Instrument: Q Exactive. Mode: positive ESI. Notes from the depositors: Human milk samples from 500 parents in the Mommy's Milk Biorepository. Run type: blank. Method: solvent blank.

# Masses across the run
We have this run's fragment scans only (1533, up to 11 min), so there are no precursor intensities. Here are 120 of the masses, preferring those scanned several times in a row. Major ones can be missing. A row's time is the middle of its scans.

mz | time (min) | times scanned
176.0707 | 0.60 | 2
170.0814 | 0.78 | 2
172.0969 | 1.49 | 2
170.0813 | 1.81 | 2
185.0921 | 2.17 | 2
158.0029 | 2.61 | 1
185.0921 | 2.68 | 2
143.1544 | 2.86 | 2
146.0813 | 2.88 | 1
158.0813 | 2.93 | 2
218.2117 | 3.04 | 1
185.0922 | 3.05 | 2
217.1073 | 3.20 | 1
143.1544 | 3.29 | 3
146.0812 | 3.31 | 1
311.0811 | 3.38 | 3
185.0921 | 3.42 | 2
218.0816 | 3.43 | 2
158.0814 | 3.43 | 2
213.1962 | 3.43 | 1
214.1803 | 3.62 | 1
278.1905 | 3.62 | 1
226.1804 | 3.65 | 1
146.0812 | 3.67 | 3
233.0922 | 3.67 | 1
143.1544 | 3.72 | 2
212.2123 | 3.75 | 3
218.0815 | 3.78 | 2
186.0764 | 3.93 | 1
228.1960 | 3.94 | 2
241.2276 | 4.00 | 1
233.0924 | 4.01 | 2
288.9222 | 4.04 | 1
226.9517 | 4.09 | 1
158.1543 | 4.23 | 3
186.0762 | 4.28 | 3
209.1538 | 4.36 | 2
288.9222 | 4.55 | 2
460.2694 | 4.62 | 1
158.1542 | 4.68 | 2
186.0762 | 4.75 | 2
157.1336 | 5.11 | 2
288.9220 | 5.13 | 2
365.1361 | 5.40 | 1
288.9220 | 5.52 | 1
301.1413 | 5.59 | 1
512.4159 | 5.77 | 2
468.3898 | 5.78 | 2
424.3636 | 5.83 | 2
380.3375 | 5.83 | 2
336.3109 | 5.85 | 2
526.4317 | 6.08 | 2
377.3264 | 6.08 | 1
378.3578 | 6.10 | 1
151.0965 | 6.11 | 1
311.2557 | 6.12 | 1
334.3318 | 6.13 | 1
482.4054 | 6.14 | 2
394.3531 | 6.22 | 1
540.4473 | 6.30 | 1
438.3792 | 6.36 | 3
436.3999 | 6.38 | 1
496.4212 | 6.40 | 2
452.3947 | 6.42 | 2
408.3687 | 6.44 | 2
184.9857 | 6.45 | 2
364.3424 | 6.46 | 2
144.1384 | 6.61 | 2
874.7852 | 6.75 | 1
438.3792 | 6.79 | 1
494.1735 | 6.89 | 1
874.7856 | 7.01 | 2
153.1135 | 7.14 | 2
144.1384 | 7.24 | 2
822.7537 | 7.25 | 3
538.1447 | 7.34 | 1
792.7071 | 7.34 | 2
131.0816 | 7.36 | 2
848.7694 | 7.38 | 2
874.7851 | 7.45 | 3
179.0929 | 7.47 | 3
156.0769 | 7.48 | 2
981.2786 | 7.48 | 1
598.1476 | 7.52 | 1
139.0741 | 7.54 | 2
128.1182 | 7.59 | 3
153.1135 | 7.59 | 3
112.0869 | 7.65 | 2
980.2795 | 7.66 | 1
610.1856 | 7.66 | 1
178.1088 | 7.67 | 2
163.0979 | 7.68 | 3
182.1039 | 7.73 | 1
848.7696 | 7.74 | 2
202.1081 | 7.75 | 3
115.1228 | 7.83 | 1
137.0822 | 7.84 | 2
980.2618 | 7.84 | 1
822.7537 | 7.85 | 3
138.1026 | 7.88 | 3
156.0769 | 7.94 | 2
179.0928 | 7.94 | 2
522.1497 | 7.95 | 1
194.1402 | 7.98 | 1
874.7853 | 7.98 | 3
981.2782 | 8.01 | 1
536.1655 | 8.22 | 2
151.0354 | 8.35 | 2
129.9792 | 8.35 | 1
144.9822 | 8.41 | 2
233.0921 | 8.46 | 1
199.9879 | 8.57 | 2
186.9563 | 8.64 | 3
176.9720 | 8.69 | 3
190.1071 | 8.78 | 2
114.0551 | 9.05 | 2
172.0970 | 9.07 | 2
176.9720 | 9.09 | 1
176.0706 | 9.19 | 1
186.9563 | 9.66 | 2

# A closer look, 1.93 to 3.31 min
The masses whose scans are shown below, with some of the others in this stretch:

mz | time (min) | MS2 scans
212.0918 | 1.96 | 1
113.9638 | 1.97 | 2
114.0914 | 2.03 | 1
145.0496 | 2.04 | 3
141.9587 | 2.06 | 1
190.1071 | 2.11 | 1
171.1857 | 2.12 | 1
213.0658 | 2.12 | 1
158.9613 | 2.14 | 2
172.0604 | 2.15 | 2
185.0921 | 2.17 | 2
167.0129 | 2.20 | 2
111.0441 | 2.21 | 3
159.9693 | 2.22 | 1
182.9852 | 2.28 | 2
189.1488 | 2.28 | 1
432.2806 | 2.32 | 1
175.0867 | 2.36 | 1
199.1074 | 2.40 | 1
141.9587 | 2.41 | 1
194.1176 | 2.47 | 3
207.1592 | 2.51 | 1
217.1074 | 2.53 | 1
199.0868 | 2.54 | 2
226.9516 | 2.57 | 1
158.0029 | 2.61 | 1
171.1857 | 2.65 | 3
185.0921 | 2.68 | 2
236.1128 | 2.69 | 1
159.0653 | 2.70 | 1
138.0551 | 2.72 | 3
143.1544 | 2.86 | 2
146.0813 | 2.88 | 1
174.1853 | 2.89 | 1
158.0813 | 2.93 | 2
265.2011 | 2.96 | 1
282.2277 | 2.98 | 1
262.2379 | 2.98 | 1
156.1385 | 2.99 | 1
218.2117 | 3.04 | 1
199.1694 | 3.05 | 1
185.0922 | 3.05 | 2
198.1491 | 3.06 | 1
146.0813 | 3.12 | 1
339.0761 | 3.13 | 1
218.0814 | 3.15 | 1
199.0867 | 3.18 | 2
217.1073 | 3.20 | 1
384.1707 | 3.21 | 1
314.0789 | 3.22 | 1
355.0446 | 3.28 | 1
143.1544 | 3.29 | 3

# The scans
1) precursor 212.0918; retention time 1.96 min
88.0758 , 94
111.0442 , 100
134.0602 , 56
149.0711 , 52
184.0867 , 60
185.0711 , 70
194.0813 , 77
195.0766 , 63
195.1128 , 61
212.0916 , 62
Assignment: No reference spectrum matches. Ranked ion formulas (unconfirmed): C10H14NO4+ 0.87. Top candidate: [M+H]+ of C10H13NO4. Under C10H14NO4+: assigned product ions: 194.0813 C10H12NO3+, 134.0602 C8H8NO+, 111.0442 C6H7O2+, 88.0758 C4H10NO+. Losses from the precursor: H2O to 194.0813.

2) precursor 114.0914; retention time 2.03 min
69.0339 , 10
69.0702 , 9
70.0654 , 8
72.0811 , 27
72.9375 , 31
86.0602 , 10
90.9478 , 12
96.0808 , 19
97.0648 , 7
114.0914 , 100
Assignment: C6H12NO+; most likely C6H11NO as [M+H]+. No structure assigned.
Candidates for C6H11NO [M+H]+, with the chance of each: Caprolactam, OC1=NCCCCC1: 0.13 | 3-iminohexan-2-one, CCCC(=N)C(C)=O: 0.05 | not listed: 0.82
Peaks: 114.0914 C6H12NO+ precursor | 97.0648 C6H9O+ loss of NH3 | 96.0808 C6H10N+ loss of H2O | 86.0602 C4H8NO+ loss of C2H4 | 72.0811 C4H10N+ loss of C2H2O | 70.0654 C4H8N+ loss of C2H4O | 69.0702 C5H9+ loss of CH3NO | 69.0339 C4H5O+ loss of C2H7N

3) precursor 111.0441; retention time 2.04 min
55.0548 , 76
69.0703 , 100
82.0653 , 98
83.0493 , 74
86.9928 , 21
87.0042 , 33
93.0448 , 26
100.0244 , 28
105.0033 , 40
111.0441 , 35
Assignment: C6H7O2+; most likely C6H6O2 as [M+H]+. No structure assigned.

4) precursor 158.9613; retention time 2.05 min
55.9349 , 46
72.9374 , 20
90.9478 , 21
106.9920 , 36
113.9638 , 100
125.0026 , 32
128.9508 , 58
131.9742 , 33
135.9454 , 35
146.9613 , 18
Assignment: Likely salt cluster ion.

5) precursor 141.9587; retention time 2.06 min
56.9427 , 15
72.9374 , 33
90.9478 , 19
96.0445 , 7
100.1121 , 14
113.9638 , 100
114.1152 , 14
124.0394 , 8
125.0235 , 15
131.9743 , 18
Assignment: Likely inorganic or metal-containing ion.

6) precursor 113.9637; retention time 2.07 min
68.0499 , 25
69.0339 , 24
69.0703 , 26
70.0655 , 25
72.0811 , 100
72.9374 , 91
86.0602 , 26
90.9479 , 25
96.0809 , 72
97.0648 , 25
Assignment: Probably not a sample metabolite as such: iron adduct ion, FeC2H4NO+. A better scan would help confirm this.

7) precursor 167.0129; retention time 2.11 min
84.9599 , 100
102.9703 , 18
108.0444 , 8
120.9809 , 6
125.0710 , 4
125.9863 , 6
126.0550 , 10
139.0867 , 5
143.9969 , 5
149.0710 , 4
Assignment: Probably not a sample metabolite as such: calcium adduct ion, CaC5H7N2O2+.

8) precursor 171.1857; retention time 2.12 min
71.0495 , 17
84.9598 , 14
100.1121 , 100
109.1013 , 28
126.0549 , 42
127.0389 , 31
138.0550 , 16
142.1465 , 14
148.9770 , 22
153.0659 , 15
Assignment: C10H23N2+; most likely C10H22N2 as [M+H]+. No structure assigned. Some main peaks are unassigned, so the spectrum may be mixed.

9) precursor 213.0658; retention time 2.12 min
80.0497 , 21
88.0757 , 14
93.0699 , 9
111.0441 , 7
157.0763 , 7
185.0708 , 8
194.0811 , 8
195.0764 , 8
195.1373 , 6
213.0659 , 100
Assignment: Tentative composition C12H9N2O2+.

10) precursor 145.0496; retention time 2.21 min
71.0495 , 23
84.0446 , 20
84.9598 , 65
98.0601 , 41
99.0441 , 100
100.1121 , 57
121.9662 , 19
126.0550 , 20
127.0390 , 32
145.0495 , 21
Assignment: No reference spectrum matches. Formula: undetermined. Losses from the precursor: H2O to 127.0390, CH2O2 to 99.0441, C2H2O3 to 71.0495. Small ions: 127.0390 C6H7O3+, 99.0441 C5H7O2+, 84.0446 C4H6NO+, 71.0495 C4H7O+. Commonly read as 84.0446 (glutamate or glutamine fragment), though other structures fit.

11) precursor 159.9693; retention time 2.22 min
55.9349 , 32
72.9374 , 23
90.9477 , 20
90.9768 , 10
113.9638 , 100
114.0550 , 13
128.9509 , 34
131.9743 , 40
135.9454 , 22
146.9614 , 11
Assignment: Likely inorganic or metal-containing ion.

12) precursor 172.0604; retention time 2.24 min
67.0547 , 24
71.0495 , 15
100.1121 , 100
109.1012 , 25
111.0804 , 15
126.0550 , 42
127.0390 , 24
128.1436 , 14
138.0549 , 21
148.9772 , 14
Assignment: Ion formula C7H10NO4+; adduct and structure open. This ion alone may not settle the call. Some main peaks are unassigned, so the spectrum may be mixed.

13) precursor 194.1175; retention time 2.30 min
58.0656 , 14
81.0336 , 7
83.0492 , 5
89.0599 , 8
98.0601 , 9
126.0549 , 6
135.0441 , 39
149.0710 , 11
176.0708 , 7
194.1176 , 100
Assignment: C11H16NO2+; most likely C11H15NO2 as [M+H]+. No structure assigned.
Peaks: 194.1176 C11H16NO2+ precursor | 135.0441 C8H7O2+ loss of C3H9N | 126.0549 C6H8NO2+ loss of C5H8 | 98.0601 C5H8NO+ loss of C6H8O | 83.0492 C5H7O+ | 81.0336 C5H5O+ | 58.0656 C3H8N+

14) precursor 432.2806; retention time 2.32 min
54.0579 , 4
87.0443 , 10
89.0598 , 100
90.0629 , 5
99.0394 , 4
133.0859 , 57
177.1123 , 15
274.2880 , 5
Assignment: Tentatively Nonaethylene glycol, OCCOCCOCCOCCOCCOCCOCCOCCOCCO (C18H38O10, [M+NH4]+). Class: Organooxygen compounds.
Candidates for C18H38O10 [M+NH4]+, with the chance of each: Nonaethylene glycol, OCCOCCOCCOCCOCCOCCOCCOCCOCCO: 0.64 | not listed: 0.36
Peaks: 177.1123 C8H17O4+ | 133.0859 C6H13O3+ | 89.0598 C4H9O2+ | 87.0443 C4H7O2+

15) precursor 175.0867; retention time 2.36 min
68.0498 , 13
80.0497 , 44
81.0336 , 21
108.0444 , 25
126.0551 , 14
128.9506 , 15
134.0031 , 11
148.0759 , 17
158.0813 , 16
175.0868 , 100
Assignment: C10H11N2O+; most likely C10H10N2O as [M+H]+. No structure assigned.

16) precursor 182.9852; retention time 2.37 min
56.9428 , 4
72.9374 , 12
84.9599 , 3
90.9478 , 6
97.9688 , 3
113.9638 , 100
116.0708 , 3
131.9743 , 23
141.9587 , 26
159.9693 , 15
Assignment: Likely inorganic or metal-containing ion.

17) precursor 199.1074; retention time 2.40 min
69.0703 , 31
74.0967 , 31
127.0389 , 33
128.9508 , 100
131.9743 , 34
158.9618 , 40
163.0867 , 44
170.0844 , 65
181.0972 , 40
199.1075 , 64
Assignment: Tentative composition C9H15N2O3+. A better scan would help confirm this.
Candidates for C9H14N2O3 [M+H]+, with the chance of each: Metharbital, CCC1(CC)C(=O)NC(=O)N(C)C1=O: 0.19 | not listed: 0.81
Peaks: 199.1075 C9H15N2O3+ precursor | 181.0972 C9H13N2O2+ loss of H2O | 163.0867 C9H11N2O+ loss of 2 H2O | 127.0389 C6H7O3+ loss of C3H8N2 | 74.0967 C4H12N+ | 69.0703 C5H9+

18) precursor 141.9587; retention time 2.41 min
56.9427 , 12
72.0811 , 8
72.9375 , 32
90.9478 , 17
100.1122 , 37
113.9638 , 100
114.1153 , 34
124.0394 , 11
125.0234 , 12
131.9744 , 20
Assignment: Likely inorganic or metal-containing ion.

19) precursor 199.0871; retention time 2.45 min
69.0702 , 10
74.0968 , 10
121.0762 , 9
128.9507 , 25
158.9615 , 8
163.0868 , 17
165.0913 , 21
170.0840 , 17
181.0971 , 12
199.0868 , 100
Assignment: Tentative composition C12H11N2O+. A better scan would help confirm this.

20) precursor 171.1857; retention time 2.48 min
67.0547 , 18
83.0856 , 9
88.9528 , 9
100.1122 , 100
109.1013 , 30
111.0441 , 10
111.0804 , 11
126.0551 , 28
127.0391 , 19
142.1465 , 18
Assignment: C10H23N2+; most likely C10H22N2 as [M+H]+. No structure assigned.
Peaks: 100.1122 C6H14N+ loss of C4H9N | 83.0856 C6H11+ loss of C4H12N2 | 67.0547 C5H7+

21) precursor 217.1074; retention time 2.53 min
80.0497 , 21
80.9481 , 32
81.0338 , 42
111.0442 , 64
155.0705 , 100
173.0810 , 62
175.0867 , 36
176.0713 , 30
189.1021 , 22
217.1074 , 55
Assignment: Tentative composition C10H17O5+. A better scan would help confirm this.
Peaks: 217.1074 C10H17O5+ precursor | 173.0810 C8H13O4+ loss of C2H4O | 155.0705 C8H11O3+ loss of C2H6O2 | 111.0442 C6H7O2+ | 81.0338 C5H5O+

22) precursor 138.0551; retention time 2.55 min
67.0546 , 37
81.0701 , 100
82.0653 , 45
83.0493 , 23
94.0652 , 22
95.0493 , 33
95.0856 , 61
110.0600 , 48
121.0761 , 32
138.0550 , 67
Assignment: Ion formula C7H8NO2+; adduct and structure open.

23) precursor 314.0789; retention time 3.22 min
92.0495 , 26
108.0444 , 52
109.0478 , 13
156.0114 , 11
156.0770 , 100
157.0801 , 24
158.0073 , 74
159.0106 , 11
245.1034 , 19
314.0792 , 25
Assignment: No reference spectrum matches. Formula: undetermined. Small ions: 156.0770 C6H10N3O2+, 108.0444 C6H6NO+, 92.0495 C6H6N+.

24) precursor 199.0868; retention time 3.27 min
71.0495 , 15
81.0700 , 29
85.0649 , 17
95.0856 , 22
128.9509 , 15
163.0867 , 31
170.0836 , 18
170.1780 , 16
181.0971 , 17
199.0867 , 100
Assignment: C12H11N2O+; most likely C12H10N2O as [M+H]+. No structure assigned.

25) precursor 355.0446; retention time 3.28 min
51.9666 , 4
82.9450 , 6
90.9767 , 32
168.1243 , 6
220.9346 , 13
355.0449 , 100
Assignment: Tentative composition C13H16N4O2PS2+.

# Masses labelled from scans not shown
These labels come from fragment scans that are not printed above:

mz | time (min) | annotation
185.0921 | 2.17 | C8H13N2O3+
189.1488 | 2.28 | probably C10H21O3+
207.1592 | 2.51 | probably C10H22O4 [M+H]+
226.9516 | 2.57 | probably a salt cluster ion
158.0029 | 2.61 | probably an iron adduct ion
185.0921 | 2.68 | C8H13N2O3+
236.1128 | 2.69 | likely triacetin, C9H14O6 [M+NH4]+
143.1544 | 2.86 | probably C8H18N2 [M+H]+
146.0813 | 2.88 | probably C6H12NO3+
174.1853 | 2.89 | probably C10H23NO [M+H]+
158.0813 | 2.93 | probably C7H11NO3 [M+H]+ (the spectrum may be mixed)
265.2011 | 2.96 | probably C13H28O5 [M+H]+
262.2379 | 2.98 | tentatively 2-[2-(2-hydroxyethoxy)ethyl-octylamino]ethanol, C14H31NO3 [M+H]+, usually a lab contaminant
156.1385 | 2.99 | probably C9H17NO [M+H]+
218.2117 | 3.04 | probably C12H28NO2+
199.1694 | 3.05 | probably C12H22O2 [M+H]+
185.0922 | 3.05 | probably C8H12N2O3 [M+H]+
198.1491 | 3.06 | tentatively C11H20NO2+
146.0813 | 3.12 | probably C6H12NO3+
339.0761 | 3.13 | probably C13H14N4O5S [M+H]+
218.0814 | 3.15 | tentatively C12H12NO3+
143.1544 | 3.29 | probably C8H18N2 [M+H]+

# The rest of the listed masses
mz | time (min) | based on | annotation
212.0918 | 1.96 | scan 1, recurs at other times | unknown (perhaps background, or a peak's tail)
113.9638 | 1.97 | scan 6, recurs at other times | probably an iron adduct ion (perhaps background, or a peak's tail)
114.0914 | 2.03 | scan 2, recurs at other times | probably C6H11NO [M+H]+ (perhaps background, or a peak's tail)
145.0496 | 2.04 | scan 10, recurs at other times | unknown (perhaps background, or a peak's tail)
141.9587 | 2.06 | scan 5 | probably an inorganic or metal-containing ion
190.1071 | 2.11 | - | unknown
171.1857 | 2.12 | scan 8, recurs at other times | probably C10H22N2 [M+H]+ (the spectrum may be mixed) (perhaps background, or a peak's tail)
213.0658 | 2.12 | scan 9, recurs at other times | tentatively C12H9N2O2+ (perhaps background, or a peak's tail)
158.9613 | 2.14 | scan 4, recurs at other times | probably a salt cluster ion (perhaps background, or a peak's tail)
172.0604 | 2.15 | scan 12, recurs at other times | probably C7H10NO4+ (the spectrum may be mixed) (perhaps background, or a peak's tail)
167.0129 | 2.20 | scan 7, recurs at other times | probably a calcium adduct ion (perhaps background, or a peak's tail)
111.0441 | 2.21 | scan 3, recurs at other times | probably C6H6O2 [M+H]+ (perhaps background, or a peak's tail)
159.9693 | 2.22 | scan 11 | probably an inorganic or metal-containing ion
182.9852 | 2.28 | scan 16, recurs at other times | probably an inorganic or metal-containing ion (perhaps background, or a peak's tail)
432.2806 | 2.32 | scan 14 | tentatively Nonaethylene glycol, C18H38O10 [M+NH4]+, usually a lab contaminant
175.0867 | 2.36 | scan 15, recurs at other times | probably C10H10N2O [M+H]+ (perhaps background, or a peak's tail)
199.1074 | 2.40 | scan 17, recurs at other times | tentatively C9H15N2O3+ (perhaps background, or a peak's tail)
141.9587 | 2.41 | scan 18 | probably an inorganic or metal-containing ion
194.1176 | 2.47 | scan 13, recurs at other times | probably C11H15NO2 [M+H]+ (perhaps background, or a peak's tail)
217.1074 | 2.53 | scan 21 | tentatively C10H17O5+
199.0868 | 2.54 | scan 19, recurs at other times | tentatively C12H11N2O+ (perhaps background, or a peak's tail)
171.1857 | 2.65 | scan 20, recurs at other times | probably C10H22N2 [M+H]+ (perhaps background, or a peak's tail)
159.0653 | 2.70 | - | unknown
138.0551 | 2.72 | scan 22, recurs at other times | probably C7H8NO2+ (perhaps background, or a peak's tail)
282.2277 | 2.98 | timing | probably [M+NH4]+ of the molecule that gives 265.2011 (C13H28O5)
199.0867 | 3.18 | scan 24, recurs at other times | probably C12H10N2O [M+H]+ (perhaps background, or a peak's tail)
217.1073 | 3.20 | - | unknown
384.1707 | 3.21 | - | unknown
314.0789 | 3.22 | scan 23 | unknown
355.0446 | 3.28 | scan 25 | tentatively C13H16N4O2PS2+

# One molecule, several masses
- At 2.96 min, 2 masses probably come from one molecule, C13H28O5: 265.2011 [M+H]+ and 282.2277 [M+NH4]+.